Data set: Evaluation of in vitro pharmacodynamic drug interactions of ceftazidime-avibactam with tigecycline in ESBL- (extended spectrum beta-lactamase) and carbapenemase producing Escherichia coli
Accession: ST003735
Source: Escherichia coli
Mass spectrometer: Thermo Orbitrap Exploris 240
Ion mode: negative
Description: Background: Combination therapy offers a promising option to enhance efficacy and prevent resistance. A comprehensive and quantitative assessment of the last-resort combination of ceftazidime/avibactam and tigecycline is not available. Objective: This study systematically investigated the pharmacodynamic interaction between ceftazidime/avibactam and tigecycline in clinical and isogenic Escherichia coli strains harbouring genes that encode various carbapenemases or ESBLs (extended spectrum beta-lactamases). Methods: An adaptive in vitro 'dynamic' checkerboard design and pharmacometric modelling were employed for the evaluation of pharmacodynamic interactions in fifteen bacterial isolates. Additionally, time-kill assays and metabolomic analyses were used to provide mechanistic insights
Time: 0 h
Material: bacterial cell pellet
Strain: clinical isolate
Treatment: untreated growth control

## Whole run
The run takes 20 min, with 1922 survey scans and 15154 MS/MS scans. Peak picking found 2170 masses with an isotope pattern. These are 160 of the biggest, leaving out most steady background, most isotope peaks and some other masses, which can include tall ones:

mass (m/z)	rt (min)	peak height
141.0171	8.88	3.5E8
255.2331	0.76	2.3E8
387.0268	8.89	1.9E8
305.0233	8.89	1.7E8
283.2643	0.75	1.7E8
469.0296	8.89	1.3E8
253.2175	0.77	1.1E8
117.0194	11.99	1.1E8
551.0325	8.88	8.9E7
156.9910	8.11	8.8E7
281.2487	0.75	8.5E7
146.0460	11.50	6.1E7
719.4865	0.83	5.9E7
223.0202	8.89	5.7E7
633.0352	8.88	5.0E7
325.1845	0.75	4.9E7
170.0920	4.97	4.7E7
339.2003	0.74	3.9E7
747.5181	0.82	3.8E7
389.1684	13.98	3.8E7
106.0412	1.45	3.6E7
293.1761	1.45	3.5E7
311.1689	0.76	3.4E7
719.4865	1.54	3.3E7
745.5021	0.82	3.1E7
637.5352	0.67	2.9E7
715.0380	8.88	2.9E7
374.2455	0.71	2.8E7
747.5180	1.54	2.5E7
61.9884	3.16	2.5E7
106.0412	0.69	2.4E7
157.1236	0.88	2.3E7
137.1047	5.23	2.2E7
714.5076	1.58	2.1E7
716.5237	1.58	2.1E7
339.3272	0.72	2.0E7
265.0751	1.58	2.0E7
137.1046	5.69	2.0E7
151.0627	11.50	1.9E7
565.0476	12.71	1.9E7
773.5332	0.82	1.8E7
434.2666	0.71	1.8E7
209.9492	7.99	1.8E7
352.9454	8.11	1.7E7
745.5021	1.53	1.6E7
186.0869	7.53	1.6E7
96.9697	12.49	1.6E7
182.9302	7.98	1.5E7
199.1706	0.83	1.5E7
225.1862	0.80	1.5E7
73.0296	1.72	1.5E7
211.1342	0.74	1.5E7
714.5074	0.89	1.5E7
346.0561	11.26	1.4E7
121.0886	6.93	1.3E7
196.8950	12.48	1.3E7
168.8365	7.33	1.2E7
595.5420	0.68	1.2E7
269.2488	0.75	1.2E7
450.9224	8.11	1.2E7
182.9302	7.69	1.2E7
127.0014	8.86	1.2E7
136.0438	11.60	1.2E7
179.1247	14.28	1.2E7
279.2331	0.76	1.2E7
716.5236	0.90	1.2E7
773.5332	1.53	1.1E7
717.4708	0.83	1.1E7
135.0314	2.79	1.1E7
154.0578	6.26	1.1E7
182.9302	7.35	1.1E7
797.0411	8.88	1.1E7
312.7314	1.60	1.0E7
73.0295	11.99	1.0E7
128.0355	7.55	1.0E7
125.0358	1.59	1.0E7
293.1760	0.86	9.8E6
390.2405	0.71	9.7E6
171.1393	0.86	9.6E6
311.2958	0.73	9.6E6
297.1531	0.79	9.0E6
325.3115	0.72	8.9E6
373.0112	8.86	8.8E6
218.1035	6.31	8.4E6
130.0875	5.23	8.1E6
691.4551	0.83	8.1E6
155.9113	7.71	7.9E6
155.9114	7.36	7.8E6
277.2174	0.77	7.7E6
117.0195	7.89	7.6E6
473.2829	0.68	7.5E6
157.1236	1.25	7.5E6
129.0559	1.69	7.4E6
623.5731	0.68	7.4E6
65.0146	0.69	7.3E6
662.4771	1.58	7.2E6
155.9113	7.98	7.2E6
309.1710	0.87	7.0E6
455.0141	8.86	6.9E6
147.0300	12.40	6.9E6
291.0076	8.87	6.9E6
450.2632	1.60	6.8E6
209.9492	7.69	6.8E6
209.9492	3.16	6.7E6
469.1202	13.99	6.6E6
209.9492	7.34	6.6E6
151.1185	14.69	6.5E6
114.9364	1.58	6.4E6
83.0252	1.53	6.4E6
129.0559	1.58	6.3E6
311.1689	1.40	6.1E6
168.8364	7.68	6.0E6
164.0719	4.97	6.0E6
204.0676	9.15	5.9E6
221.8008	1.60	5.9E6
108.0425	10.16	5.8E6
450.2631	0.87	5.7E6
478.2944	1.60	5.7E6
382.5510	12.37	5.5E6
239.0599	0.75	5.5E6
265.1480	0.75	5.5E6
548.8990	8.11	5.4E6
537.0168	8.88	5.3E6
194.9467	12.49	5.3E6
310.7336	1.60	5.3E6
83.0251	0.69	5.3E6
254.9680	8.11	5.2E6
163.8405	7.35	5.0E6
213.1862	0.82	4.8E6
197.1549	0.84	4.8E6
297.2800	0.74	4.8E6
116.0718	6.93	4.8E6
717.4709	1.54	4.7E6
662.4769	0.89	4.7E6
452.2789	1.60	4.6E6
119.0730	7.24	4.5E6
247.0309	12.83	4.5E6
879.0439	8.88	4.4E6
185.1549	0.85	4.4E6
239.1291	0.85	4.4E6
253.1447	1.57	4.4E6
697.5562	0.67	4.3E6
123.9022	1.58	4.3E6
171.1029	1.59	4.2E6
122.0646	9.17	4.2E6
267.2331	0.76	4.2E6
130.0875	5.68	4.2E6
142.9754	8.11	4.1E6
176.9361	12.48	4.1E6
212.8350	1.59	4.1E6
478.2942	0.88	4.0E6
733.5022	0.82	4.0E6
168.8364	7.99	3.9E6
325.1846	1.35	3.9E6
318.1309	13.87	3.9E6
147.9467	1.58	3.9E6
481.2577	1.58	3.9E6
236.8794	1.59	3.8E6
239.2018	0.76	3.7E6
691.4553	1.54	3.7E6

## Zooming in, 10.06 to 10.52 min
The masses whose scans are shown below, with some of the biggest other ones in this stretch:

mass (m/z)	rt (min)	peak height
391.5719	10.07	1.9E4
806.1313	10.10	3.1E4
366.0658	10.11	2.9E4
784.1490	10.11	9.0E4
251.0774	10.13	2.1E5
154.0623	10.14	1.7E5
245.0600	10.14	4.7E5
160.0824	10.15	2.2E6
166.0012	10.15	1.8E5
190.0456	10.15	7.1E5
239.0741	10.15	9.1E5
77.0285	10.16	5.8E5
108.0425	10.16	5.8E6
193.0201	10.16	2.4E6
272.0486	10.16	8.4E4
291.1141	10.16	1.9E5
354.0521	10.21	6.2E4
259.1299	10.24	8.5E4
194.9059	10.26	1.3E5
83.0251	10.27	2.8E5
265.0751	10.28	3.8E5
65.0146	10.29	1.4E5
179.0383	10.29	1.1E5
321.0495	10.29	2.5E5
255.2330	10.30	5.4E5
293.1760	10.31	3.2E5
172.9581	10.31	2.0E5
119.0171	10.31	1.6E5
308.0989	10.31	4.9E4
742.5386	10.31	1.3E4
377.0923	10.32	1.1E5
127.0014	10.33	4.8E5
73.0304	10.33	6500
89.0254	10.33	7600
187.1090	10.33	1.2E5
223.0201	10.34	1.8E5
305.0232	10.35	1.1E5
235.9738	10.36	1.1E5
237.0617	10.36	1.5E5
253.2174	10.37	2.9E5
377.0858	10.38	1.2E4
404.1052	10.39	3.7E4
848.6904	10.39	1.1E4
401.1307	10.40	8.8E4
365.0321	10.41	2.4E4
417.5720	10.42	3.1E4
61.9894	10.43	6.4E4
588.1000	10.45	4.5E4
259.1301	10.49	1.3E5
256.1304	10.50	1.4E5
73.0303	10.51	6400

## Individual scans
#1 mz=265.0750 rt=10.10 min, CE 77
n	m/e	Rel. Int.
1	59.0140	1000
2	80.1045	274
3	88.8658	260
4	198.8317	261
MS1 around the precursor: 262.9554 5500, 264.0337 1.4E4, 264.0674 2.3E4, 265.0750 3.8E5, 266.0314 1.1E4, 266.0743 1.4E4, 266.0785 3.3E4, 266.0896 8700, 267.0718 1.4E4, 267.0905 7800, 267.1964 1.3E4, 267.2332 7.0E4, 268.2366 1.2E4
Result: The ion is C10H17O6S-. This scan alone may not settle the call. Confidence 0.91.
Peak formulas, by exact mass:
59.0140 = C2H3O2-

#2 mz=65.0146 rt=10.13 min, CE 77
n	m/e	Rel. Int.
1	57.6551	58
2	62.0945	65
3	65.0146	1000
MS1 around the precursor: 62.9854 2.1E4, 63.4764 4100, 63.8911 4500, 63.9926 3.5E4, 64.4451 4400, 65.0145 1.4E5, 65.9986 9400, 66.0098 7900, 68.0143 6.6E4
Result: Best ion formula, uncertain: C3HN2-. Possibly formed in the source.

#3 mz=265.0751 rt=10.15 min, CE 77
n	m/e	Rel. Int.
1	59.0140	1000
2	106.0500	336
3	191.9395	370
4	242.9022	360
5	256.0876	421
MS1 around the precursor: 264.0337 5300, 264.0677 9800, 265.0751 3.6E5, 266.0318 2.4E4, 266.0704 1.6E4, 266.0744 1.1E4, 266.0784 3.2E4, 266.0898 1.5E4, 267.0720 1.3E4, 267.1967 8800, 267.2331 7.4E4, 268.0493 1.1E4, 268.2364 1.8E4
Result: The ion is C10H17O6S-. This scan alone may not settle the call. Some main peaks are unassigned, so the spectrum may be mixed.

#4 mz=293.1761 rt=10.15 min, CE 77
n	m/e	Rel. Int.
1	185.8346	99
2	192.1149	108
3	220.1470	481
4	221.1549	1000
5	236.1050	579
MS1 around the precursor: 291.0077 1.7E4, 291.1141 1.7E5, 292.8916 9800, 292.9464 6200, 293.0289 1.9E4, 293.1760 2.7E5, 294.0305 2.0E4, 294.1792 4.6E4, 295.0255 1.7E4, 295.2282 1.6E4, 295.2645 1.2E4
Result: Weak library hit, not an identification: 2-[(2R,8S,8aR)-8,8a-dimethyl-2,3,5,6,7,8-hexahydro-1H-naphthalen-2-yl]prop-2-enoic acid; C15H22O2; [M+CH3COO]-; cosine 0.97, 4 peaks. Candidate ion formulas, none certain: C17H25O4- 0.90. Top candidate: [M+CH3COO]- of C15H22O2.

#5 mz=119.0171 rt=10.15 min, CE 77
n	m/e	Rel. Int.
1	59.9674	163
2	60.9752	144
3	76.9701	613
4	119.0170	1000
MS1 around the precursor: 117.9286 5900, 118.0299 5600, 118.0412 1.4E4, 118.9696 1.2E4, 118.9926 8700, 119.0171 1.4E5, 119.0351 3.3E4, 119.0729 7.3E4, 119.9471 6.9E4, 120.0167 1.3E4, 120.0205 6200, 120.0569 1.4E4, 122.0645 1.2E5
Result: Best ion formula, uncertain: C4H7O2S-. Confidence 0.51. Class: Sulfonyls.
Peak formulas, by exact mass:
119.0170 = C4H7O2S- (precursor)
76.9701 = CHO2S- (C3H6 lost)
60.9752 = CHOS- (C3H6O lost)

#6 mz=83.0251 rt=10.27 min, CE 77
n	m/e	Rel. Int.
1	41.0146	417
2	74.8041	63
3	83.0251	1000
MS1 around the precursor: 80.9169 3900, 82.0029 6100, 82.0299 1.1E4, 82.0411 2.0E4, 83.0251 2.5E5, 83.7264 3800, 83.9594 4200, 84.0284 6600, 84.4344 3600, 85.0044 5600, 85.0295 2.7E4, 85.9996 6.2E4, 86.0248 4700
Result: C3H3N2O-; most likely C3H4N2O as [M-H]-. No structure assigned. This scan alone may not settle the call. Confidence 0.92.
Ranked candidates for C3H4N2O [M-H]-:
N-cyanoacetamide, CC(=O)NC#N 0.38
something else 0.62

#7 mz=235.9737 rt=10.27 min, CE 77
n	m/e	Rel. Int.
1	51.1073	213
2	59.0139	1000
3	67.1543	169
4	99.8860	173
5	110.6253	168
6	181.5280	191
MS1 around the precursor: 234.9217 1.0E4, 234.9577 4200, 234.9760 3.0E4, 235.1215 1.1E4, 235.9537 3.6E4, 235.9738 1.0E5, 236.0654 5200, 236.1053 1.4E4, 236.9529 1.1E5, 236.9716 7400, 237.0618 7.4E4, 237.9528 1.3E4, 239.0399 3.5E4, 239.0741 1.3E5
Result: Reads as inorganic or metal-containing ion. This scan alone may not settle the call. Confidence 0.78.

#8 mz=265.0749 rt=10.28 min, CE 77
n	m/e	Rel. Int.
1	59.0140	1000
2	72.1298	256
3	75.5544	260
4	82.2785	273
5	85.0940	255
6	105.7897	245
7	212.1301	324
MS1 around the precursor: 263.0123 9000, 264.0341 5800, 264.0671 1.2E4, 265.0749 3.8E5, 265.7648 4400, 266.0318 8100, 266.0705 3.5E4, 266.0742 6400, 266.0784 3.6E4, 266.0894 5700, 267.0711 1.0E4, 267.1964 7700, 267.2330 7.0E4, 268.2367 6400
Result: Best ion formula, uncertain: C10H17O6S-. This scan alone may not settle the call. Some main peaks are unassigned, so the spectrum may be mixed.

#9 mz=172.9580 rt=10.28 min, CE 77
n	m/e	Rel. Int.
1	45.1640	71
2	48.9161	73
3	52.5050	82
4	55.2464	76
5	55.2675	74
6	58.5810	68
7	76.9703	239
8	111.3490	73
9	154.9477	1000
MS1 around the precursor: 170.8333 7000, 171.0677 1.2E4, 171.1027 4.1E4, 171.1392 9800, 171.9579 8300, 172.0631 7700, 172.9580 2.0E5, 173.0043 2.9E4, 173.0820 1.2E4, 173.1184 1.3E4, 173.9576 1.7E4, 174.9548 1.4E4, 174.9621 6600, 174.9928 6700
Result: The ion is C2H5O5S2-. This scan alone may not settle the call. Confidence 0.92.
Peak formulas, by exact mass:
154.9477 = C2H3O4S2- (H2O lost)
76.9703 = CHO2S- (CH4O3S lost)

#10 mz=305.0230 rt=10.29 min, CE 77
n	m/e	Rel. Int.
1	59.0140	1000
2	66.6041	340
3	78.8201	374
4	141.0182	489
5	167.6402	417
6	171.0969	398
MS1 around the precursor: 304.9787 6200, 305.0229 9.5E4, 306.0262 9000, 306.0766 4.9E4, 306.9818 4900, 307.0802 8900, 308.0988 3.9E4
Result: Reads as salt cluster ion (C8H12O8Na3-). This scan alone may not settle the call. Confidence 0.95.

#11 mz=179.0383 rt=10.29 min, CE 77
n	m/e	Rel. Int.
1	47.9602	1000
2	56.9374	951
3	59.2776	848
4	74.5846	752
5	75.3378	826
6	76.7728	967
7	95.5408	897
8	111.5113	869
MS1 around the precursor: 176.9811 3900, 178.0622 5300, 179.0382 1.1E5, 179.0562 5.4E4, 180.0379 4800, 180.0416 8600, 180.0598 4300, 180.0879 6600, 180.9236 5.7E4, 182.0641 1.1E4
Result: Best ion formula, uncertain: C6H11O4S-. This scan alone may not settle the call. Some main peaks are unassigned, so the spectrum may be mixed.

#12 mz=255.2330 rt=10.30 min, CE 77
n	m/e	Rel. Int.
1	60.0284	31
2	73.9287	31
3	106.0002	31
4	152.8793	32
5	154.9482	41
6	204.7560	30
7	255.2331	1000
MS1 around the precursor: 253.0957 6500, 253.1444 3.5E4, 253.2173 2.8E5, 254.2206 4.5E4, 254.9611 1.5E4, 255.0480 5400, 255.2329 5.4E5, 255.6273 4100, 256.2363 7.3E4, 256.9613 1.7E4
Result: Best ion formula, uncertain: C16H31O2-.

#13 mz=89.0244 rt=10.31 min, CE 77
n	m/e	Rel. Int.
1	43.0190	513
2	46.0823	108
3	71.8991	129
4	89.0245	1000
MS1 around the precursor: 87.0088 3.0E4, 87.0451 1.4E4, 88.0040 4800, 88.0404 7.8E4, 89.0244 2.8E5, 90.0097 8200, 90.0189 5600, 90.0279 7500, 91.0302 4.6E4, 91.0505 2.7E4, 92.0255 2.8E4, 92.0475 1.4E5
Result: The ion is C3H5O3-. This scan alone may not settle the call. Confidence 0.98.
Peak formulas, by exact mass:
89.0245 = C3H5O3- (precursor)
43.0190 = C2H3O- (CH2O2 lost)

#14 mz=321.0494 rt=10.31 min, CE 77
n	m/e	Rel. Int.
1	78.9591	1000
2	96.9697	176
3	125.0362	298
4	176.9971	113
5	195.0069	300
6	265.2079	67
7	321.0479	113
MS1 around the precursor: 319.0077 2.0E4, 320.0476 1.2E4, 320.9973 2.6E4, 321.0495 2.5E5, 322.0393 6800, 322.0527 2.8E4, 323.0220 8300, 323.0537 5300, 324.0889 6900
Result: [M-H]-, C10H15N2O8P, Cc1cn(C2CC(O)C(COP(=O)(O)O)O2)c(=O)[nH]c1=O, Thymidine 5'-monophosphate [level 2].
Peak formulas, by exact mass:
321.0479 = C10H14N2O8P- (precursor)
195.0069 = C5H8O6P- from *C1CC(O)C(COP(=O)(O)O)O1
125.0362 = C5H5N2O2- from *n1cc(C)c(=O)[nH]c1=O
96.9697 = H2O4P- dihydrogen phosphate
78.9591 = O3P- metaphosphate

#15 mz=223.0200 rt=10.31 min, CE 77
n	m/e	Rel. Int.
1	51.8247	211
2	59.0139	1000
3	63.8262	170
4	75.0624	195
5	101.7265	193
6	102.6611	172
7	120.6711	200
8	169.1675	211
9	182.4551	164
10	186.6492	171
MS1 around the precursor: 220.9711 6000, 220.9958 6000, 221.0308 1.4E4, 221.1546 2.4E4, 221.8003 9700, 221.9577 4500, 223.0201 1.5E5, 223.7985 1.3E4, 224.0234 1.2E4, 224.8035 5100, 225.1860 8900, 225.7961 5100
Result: Reads as salt cluster ion (C6H9O6Na2-). This scan alone may not settle the call. Confidence 0.95.

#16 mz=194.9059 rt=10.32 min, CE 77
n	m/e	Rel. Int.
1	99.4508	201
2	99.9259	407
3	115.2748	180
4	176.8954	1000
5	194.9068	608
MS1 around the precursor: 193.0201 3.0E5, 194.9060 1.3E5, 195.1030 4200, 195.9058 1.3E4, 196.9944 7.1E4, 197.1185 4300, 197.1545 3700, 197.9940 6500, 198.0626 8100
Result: Reads as inorganic or metal-containing ion. Confidence 0.80.

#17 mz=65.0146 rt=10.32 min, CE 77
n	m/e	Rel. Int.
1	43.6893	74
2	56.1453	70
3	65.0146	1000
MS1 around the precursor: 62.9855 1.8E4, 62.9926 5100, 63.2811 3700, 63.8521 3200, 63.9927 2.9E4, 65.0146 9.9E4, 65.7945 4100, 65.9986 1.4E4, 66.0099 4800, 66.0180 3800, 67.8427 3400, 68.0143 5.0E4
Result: Best ion formula, uncertain: C3HN2-. This scan alone may not settle the call.

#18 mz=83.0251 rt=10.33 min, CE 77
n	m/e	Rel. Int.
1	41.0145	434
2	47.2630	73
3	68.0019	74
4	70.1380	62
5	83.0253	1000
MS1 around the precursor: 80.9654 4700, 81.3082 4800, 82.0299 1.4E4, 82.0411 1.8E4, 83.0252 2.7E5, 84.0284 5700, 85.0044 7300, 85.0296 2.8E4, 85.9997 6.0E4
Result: C3H3N2O-; most likely C3H4N2O as [M-H]-. No structure assigned. Confidence 0.99.
Ranked candidates for C3H4N2O [M-H]-:
N-cyanoacetamide, CC(=O)NC#N 0.39
something else 0.61
Peak formulas, by exact mass:
83.0253 = C3H3N2O- (precursor)
68.0019 = C2N2O-•

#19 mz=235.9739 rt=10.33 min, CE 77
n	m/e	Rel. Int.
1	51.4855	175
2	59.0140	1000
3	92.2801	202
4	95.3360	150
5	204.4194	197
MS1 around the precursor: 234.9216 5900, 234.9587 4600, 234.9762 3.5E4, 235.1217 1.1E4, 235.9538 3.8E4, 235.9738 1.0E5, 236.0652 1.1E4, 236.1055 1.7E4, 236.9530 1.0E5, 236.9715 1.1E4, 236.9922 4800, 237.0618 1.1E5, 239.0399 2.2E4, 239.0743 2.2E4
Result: Reads as inorganic or metal-containing ion. This scan alone may not settle the call. Confidence 0.78.

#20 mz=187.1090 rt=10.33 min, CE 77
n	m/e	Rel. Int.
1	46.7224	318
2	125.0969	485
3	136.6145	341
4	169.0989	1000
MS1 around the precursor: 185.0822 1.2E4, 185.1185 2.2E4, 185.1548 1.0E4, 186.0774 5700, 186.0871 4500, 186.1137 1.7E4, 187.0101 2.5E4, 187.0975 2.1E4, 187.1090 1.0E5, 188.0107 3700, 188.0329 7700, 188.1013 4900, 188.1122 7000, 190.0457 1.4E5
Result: The ion is C8H15N2O3-. This scan alone may not settle the call.

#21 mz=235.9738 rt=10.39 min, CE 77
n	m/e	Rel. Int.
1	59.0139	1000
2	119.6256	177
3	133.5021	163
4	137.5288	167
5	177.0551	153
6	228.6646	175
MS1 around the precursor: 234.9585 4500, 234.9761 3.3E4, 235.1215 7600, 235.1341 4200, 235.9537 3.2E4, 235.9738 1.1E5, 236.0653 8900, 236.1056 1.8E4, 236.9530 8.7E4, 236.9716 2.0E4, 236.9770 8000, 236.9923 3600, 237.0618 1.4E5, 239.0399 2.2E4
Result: Reads as inorganic or metal-containing ion. This scan alone may not settle the call. Confidence 0.78.

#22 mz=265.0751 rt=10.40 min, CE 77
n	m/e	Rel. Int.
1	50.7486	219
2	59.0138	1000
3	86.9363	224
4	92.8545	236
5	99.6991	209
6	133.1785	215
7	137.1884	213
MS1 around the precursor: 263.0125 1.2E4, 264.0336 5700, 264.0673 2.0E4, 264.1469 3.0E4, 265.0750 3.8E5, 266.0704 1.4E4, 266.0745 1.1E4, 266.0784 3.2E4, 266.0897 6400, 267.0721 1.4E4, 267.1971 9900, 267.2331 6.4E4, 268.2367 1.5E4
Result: Best ion formula, uncertain: C10H17O6S-. Some main peaks are unassigned, so the spectrum may be mixed.

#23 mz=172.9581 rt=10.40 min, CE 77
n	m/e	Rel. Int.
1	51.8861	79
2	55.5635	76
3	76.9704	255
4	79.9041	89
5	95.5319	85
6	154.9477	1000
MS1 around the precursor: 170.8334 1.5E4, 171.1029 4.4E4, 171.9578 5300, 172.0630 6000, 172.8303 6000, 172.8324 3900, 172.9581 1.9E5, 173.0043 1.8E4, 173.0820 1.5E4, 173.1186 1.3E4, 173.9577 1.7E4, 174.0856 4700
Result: The ion is C2H5O5S2-. This scan alone may not settle the call. Confidence 0.92.
Peak formulas, by exact mass:
154.9477 = C2H3O4S2- (H2O lost)
76.9704 = CHO2S- (CH4O3S lost)

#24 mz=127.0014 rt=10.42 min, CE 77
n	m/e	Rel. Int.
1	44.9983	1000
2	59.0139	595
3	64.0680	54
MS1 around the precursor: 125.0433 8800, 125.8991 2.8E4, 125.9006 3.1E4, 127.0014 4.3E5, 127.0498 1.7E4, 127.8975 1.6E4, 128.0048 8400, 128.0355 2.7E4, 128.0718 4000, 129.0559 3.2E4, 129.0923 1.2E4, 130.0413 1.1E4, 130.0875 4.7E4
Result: Reads as salt cluster ion (C3H4O4Na-). This scan alone may not settle the call. Confidence 0.95.

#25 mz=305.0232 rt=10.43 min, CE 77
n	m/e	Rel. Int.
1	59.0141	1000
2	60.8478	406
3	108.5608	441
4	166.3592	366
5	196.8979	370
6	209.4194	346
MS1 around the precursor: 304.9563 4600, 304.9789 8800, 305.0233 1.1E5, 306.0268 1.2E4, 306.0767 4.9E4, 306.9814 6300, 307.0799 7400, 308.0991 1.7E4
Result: Reads as salt cluster ion (C8H12O8Na3-). This scan alone may not settle the call. Confidence 0.95.

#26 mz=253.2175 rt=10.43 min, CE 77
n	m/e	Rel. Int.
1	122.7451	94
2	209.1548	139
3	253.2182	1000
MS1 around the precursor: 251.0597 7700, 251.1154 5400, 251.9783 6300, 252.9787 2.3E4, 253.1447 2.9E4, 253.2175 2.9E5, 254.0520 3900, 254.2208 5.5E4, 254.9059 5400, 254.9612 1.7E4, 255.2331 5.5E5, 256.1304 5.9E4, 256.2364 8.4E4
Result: The ion is C16H29O2-. This scan alone may not settle the call. Confidence 0.90.
Peak formulas, by exact mass:
253.2182 = C16H29O2- (precursor)
209.1548 = C13H21O2- (C3H8 lost)

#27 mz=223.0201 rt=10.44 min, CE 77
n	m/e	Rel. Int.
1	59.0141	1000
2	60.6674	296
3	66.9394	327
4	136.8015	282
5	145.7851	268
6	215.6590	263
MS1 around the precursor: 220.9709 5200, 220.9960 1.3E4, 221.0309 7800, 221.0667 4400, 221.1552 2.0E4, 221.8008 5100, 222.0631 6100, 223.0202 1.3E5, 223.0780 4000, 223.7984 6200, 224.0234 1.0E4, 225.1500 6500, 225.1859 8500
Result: Reads as salt cluster ion (C6H9O6Na2-). This scan alone may not settle the call. Confidence 0.95.

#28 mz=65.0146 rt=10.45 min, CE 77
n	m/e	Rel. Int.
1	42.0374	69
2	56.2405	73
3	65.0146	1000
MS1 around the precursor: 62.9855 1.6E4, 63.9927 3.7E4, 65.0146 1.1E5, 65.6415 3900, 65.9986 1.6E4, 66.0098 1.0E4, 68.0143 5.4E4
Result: Best ion formula, uncertain: C3HN2-. This scan alone may not settle the call.

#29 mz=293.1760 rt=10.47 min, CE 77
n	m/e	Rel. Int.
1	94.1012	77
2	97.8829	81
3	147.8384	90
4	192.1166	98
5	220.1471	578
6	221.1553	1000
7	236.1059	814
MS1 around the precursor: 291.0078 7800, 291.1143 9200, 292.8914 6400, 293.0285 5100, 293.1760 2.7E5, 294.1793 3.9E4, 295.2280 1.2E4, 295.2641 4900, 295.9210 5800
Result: The ion is best explained as C17H25O4-.
Peak formulas, by exact mass:
236.1059 = C13H16O4-•
221.1553 = C14H21O2- (C3H4O2 lost)
220.1471 = C14H20O2-•

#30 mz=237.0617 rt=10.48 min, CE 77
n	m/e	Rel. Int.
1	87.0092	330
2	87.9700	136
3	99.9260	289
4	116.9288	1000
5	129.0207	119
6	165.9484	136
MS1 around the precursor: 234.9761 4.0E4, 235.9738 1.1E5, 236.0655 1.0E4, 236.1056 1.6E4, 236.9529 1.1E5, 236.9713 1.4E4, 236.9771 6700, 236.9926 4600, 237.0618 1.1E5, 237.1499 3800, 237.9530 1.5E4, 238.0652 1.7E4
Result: Best ion formula, uncertain: C8H13O8-. Some main peaks are unassigned, so the spectrum may be mixed. The spectrum may be mixed.

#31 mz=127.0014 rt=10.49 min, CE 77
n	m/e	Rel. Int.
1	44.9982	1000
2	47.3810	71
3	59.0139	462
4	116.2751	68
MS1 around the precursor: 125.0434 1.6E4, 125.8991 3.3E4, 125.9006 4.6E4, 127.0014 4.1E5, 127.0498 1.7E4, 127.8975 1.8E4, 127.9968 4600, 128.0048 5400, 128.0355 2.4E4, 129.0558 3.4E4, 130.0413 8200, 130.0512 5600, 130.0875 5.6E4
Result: Reads as salt cluster ion (C3H4O4Na-). Confidence 0.97.

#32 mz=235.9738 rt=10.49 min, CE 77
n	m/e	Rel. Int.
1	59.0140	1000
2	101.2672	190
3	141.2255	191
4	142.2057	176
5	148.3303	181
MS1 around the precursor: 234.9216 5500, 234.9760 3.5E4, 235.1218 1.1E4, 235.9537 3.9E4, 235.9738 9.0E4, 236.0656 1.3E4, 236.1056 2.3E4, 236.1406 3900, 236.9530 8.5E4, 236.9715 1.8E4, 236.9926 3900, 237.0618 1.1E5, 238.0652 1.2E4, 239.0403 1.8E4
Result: Reads as inorganic or metal-containing ion. This scan alone may not settle the call. Confidence 0.78.

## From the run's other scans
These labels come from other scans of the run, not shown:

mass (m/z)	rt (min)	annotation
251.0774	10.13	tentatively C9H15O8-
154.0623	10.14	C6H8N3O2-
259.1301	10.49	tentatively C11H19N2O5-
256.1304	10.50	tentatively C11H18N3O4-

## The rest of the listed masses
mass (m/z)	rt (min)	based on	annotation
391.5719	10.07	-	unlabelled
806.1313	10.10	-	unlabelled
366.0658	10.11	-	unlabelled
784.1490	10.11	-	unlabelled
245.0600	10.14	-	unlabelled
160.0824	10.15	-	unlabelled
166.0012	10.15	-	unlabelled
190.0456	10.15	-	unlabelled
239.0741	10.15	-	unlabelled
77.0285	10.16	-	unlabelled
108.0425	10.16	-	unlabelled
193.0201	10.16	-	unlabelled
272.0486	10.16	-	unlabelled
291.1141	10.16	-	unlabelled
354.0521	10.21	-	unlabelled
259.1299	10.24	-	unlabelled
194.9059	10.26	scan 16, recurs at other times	probably an inorganic or metal-containing ion (perhaps background, or a peak's tail)
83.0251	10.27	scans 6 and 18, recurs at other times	probably C3H4N2O [M-H]- (perhaps background, or a peak's tail)
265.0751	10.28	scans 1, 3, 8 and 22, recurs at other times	probably C10H17O6S- (perhaps background, or a peak's tail)
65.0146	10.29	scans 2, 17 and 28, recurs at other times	tentatively C3HN2- (perhaps background, or a peak's tail)
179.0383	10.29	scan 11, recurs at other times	tentatively C6H11O4S- (the spectrum may be mixed) (perhaps background, or a peak's tail)
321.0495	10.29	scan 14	putatively Thymidine 5'-monophosphate, C10H15N2O8P [M-H]-
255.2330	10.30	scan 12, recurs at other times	tentatively C16H31O2- (perhaps background, or a peak's tail)
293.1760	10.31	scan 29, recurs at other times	C17H25O4- (perhaps background, or a peak's tail)
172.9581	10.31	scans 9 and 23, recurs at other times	probably C2H5O5S2- (perhaps background, or a peak's tail)
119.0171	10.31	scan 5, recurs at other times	tentatively C4H7O2S- (perhaps background, or a peak's tail)
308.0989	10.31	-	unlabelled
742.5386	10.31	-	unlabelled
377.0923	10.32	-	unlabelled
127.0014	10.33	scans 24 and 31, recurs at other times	probably a salt cluster ion (perhaps background, or a peak's tail)
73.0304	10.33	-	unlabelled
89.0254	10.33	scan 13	probably C3H5O3-
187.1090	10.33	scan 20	probably C8H15N2O3-
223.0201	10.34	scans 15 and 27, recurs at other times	probably a salt cluster ion (perhaps background, or a peak's tail)
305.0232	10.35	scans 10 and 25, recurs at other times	probably a salt cluster ion (perhaps background, or a peak's tail)
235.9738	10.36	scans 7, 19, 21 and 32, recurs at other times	probably an inorganic or metal-containing ion (perhaps background, or a peak's tail)
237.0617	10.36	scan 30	tentatively C8H13O8- (the spectrum may be mixed)
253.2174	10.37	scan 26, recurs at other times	probably C16H29O2- (perhaps background, or a peak's tail)
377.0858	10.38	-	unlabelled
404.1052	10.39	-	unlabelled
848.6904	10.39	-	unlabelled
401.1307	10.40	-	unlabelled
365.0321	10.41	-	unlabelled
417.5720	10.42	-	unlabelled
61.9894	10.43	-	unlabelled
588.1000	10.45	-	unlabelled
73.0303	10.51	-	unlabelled